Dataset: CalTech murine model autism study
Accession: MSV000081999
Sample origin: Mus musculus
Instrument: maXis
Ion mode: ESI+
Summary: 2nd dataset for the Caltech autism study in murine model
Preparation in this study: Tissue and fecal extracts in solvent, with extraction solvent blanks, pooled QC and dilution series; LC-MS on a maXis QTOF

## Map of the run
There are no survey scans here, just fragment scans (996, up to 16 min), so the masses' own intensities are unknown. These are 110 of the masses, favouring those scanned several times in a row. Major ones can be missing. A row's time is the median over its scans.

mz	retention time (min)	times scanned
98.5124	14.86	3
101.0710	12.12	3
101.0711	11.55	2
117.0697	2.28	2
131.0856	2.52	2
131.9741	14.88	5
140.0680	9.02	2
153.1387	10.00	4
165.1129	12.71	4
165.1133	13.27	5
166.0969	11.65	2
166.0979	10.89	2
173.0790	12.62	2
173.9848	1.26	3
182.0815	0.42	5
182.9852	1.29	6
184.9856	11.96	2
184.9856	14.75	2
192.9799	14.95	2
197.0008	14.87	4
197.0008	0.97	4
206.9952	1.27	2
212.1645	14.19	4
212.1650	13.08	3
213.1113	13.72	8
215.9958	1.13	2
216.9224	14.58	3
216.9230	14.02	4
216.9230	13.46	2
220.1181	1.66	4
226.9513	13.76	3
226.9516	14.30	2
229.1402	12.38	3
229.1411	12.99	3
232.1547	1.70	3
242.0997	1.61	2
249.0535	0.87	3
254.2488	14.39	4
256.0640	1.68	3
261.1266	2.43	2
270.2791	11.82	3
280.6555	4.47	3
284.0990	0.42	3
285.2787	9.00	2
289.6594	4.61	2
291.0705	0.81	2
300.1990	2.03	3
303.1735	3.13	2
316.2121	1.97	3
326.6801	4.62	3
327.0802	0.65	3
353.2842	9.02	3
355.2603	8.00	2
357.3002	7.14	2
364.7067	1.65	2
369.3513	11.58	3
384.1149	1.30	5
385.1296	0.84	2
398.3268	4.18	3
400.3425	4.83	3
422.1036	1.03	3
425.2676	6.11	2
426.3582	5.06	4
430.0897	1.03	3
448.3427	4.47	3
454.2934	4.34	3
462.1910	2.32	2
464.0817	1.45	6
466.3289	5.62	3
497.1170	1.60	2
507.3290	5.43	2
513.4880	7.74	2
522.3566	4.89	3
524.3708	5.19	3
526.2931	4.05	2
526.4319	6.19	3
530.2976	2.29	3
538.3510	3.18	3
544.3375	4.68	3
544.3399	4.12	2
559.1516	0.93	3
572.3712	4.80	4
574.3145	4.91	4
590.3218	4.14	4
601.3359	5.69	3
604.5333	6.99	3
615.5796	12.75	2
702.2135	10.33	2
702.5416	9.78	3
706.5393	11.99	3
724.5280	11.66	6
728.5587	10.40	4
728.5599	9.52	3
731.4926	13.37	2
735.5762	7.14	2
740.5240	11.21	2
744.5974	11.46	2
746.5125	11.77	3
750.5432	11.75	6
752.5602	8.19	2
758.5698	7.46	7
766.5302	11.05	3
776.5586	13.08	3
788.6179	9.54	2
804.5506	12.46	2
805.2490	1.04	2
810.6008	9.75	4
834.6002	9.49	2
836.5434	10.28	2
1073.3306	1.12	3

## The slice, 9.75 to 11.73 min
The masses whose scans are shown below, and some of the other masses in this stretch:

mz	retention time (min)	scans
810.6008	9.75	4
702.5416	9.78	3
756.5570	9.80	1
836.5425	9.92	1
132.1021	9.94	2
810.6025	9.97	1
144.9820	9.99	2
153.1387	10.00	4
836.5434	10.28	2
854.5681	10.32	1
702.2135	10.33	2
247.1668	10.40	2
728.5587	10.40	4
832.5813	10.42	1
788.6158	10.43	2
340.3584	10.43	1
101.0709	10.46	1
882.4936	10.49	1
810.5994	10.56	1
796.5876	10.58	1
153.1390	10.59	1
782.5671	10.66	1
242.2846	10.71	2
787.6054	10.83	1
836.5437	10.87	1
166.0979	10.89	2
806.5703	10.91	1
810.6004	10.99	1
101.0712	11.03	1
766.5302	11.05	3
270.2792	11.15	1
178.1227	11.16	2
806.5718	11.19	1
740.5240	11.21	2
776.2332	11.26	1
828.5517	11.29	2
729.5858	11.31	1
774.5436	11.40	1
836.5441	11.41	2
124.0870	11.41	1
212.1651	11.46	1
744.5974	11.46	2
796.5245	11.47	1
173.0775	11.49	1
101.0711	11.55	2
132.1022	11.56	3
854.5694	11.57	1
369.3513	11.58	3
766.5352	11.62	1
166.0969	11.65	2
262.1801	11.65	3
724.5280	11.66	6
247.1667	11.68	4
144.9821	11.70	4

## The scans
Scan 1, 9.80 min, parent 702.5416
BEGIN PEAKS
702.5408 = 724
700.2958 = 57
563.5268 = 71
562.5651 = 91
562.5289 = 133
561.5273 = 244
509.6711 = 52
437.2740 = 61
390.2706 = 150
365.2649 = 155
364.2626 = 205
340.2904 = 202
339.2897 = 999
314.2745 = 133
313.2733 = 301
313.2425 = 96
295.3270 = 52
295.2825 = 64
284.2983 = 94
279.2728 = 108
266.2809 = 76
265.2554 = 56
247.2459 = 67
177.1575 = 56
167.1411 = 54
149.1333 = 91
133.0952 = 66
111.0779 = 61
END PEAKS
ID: C39H77NO7P+; most likely C39H76NO7P as [M+H]+. No structure assigned. Class: Glycerophospholipids.
Peak assignments: 149.1333 C11H17+; 313.2733 C19H37O3+; 339.2897 C21H39O3+; 364.2626 C25H34NO+; 702.5408 C39H77NO7P+ precursor

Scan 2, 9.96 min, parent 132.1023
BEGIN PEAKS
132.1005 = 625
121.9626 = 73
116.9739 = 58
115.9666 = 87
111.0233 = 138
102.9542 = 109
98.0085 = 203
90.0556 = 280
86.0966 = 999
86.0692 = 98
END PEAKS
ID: C6H14NO2+; most likely C6H13NO2 as [M+H]+. No structure assigned. Class: Carboxylic acids and derivatives. A better scan would help confirm this.
Ranked candidates for C6H13NO2 [M+H]+: Leucine, CC(C)CC(N)C(=O)O 0.47; Isoleucine, CCC(C)C(N)C(=O)O 0.06; other 0.47
Peak assignments: 86.0966 C5H12N+ (CH2O2 lost); 90.0556 C3H8NO2+ (C3H6 lost); 132.1005 C6H14NO2+ precursor

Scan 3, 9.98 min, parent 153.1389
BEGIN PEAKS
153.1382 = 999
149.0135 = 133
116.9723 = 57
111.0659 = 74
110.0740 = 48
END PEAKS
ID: Best ion formula, uncertain: C9H17N2+. A better scan would help confirm this.

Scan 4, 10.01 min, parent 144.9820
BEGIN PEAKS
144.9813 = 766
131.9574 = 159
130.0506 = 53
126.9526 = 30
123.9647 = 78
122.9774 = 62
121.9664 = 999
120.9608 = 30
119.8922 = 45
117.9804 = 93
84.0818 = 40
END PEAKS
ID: Reads as inorganic or metal-containing ion.

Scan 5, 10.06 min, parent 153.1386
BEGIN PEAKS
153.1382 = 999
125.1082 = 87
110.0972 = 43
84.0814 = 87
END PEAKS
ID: Best ion formula, uncertain: C9H17N2+. A better scan would help confirm this.
Peak assignments: 84.0814 C5H10N+ (C4H7N lost); 110.0972 C7H12N+ (C2H5N lost); 125.1082 C7H13N2+ (C2H4 lost); 153.1382 C9H17N2+ precursor

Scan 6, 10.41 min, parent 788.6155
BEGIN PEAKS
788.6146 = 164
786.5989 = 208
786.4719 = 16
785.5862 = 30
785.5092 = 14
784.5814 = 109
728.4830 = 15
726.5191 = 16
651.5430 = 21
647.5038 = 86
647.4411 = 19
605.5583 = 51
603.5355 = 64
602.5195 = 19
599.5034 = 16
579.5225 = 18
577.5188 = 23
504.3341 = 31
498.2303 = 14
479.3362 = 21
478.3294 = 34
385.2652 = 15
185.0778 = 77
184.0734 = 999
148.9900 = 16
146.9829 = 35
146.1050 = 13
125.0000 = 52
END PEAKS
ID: C44H87NO8P+; most likely C44H86NO8P as [M+H]+. No structure assigned. Class: Glycerophospholipids.
Peak assignments: 125.0000 C2H6O4P+; 184.0734 C5H15NO4P+; 603.5355 C39H71O4+; 788.6146 C44H87NO8P+ precursor

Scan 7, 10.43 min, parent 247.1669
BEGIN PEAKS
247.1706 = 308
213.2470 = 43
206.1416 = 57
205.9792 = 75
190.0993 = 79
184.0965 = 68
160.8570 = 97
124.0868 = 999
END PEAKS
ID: Best ion formula, uncertain: C12H19N6+. A better scan would help confirm this.
Peak assignments: 124.0868 C6H10N3+

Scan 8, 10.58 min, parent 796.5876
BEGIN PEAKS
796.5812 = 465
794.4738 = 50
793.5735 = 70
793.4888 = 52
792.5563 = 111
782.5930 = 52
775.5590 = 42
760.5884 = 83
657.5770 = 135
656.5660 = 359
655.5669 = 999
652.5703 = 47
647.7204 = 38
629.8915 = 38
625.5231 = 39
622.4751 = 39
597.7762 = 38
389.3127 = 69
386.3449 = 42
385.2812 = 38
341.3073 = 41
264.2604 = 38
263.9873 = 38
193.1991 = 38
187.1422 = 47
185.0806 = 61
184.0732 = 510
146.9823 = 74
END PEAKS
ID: Composition C45H83NO8P+; not identified further. Class: Glycerophospholipids.
Peak assignments: 184.0732 C5H15NO4P+; 185.0806 C9H13O4+; 655.5669 C43H75O4+; 796.5812 C45H83NO8P+ precursor

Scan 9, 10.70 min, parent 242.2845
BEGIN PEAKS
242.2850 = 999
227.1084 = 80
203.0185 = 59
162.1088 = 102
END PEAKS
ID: Composition C16H36N+; not identified further.

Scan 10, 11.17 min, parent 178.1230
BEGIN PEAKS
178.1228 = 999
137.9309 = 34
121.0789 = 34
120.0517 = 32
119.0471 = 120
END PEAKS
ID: Composition C11H16NO+; not identified further. A better scan would help confirm this.

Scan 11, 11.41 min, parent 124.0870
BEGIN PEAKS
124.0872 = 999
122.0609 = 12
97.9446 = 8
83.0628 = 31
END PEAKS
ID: Best ion formula, uncertain: C6H10N3+.

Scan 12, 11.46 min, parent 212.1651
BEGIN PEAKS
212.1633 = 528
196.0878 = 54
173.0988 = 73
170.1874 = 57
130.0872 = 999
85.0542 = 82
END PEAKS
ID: C12H22NO2+; most likely C12H21NO2 as [M+H]+. No structure assigned. A better scan would help confirm this.
Ranked candidates for C12H21NO2 [M+H]+: 1-(cyclohexylamino)cyclopentane-1-carboxylic acid, O=C(O)C1(NC2CCCCC2)CCCC1 0.12; cyclohexyl piperidine-2-carboxylate, O=C(OC1CCCCC1)C1CCCCN1 0.03; cyclohexyl piperidine-1-carboxylate, O=C(OC1CCCCC1)N1CCCCC1 0.03; other 0.82
Peak assignments: 130.0872 C6H12NO2+ (C6H10 lost); 212.1633 C12H22NO2+ precursor

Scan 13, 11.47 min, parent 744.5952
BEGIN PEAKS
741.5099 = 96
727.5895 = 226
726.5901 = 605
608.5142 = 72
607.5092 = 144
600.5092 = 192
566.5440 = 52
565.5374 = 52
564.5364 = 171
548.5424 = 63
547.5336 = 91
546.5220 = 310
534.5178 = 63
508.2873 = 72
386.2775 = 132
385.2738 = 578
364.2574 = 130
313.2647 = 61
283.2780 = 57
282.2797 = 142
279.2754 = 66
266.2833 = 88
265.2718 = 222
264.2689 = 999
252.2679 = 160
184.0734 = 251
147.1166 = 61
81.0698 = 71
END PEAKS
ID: C42H82NO9+; most likely C42H81NO9 as [M+H]+. No structure assigned.
Peak assignments: 81.0698 C6H9+; 147.1166 C11H15+; 252.2679 C17H34N+; 264.2689 C18H34N+; 266.2833 C18H36N+; 282.2797 C18H36NO+; 385.2738 C25H37O3+; 564.5364 C36H70NO3+; 600.5092 C39H68O4+•; 726.5901 C42H80NO8+ (H2O lost)

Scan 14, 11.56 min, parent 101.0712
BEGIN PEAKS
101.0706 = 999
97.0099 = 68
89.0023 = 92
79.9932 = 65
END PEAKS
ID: Best ion formula, uncertain: C4H9N2O+. A better scan would help confirm this.

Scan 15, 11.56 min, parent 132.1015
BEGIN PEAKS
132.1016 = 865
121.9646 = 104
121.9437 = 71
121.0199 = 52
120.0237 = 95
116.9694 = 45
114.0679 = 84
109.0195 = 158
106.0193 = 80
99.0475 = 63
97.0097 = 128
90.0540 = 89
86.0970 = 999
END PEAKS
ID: C6H14NO2+; most likely C6H13NO2 as [M+H]+. No structure assigned. Class: Carboxylic acids and derivatives.
Ranked candidates for C6H13NO2 [M+H]+: Leucine, CC(C)CC(N)C(=O)O 0.13; Isoleucine, CCC(C)C(N)C(=O)O 0.05; other 0.82
Peak assignments: 86.0970 C5H12N+ (CH2O2 lost); 90.0540 C3H8NO2+ (C3H6 lost); 132.1016 C6H14NO2+ precursor

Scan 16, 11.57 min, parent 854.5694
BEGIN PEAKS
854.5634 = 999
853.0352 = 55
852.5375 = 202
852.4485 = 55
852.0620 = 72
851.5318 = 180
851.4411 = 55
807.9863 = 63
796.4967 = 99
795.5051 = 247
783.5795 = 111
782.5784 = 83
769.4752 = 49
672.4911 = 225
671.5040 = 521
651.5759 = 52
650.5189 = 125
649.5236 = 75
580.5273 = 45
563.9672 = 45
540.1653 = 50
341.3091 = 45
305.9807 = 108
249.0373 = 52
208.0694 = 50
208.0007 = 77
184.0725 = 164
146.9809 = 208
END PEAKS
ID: Composition C48H82NNaO8P+; not identified further. A better scan would help confirm this.

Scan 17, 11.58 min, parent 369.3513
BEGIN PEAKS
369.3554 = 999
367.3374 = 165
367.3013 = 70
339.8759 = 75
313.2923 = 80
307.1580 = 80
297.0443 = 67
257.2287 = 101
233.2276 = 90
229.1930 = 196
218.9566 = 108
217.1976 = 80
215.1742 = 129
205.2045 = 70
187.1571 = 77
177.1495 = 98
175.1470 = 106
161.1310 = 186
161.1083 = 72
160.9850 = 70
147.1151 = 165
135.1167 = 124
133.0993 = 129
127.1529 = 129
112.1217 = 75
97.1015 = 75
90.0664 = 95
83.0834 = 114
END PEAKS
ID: Small ions: 135.1167 C10H15+, 97.1015 C7H13+. Formula: undetermined. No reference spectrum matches.

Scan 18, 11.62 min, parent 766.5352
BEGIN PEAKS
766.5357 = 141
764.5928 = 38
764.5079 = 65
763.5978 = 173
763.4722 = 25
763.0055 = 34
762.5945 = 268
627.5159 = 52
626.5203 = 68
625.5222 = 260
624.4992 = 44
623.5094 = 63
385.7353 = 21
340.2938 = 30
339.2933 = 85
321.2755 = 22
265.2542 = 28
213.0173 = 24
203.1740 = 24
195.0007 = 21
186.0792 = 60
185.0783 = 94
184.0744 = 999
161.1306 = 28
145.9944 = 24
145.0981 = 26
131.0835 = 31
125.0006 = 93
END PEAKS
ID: Best ion formula, uncertain: C43H77NO8P+.

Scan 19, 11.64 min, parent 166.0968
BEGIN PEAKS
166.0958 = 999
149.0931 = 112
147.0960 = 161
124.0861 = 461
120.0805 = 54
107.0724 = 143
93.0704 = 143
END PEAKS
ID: Mass differences fit C2H2O to 124.0861. Small ions: 120.0805 C8H10N+, 93.0704 C7H9+. Formula: undetermined. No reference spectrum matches.

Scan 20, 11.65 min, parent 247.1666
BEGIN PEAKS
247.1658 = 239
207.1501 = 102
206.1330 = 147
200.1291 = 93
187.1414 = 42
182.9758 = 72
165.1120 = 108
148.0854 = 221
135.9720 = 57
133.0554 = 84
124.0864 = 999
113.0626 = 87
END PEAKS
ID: Composition C12H19N6+; not identified further. A better scan would help confirm this.
Peak assignments: 124.0864 C6H10N3+; 247.1658 C12H19N6+ precursor

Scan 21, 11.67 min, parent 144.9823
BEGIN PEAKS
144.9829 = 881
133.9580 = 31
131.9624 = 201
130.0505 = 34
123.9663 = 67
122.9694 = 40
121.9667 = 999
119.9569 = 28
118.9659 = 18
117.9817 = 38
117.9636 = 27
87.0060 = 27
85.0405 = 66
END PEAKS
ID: Reads as inorganic or metal-containing ion.

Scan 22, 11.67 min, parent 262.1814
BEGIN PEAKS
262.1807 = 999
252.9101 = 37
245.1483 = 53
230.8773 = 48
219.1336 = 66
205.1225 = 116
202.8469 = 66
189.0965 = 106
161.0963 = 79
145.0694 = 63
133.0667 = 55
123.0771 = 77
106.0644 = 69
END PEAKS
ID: Best ion formula, uncertain: C16H24NO2+. A better scan would help confirm this.

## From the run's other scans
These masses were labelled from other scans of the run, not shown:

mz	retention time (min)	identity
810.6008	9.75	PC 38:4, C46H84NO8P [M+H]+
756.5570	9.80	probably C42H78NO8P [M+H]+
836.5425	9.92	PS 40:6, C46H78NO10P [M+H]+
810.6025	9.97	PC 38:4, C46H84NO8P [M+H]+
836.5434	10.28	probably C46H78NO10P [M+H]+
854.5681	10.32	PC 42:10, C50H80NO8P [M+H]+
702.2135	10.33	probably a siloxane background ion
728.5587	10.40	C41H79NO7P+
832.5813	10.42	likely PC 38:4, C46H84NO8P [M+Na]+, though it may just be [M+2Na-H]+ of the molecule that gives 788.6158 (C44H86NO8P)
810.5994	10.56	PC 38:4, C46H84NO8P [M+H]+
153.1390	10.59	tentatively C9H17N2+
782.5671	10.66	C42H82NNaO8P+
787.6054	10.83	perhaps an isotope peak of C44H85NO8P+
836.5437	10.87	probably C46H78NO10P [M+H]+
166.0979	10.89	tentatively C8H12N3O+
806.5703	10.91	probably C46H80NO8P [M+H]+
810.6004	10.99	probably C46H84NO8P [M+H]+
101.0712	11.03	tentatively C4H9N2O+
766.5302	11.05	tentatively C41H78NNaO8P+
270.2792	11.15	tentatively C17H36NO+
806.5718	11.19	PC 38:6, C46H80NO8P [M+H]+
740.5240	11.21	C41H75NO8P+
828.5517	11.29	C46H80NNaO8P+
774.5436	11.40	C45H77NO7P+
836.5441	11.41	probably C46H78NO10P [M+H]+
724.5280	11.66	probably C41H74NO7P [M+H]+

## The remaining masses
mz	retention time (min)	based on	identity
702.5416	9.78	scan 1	probably C39H76NO7P [M+H]+
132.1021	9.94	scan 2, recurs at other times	probably C6H13NO2 [M+H]+ (perhaps background, or a peak's tail)
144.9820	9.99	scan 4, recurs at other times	probably an inorganic or metal-containing ion (perhaps background, or a peak's tail)
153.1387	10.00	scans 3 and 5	tentatively C9H17N2+
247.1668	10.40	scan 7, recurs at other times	tentatively C12H19N6+ (perhaps background, or a peak's tail)
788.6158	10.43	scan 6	probably C44H86NO8P [M+H]+
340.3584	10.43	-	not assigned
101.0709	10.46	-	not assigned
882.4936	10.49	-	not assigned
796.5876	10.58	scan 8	C45H83NO8P+
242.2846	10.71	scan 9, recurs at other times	probably C16H36N+ (perhaps background, or a peak's tail)
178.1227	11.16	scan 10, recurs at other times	probably C11H16NO+ (perhaps background, or a peak's tail)
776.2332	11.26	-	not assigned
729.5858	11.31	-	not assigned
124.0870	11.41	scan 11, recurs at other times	tentatively C6H10N3+ (perhaps background, or a peak's tail)
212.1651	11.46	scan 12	probably C12H21NO2 [M+H]+
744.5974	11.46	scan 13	probably C42H81NO9 [M+H]+
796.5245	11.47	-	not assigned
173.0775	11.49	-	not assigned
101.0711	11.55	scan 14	tentatively C4H9N2O+
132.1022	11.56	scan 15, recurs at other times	probably C6H13NO2 [M+H]+ (perhaps background, or a peak's tail)
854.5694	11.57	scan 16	probably C48H82NNaO8P+
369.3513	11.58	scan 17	not assigned
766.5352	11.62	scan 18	tentatively C43H77NO8P+
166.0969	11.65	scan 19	not assigned
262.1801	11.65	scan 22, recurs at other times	tentatively C16H24NO2+ (perhaps background, or a peak's tail)
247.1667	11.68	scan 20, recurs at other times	probably C12H19N6+ (perhaps background, or a peak's tail)
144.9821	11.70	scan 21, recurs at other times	probably an inorganic or metal-containing ion (perhaps background, or a peak's tail)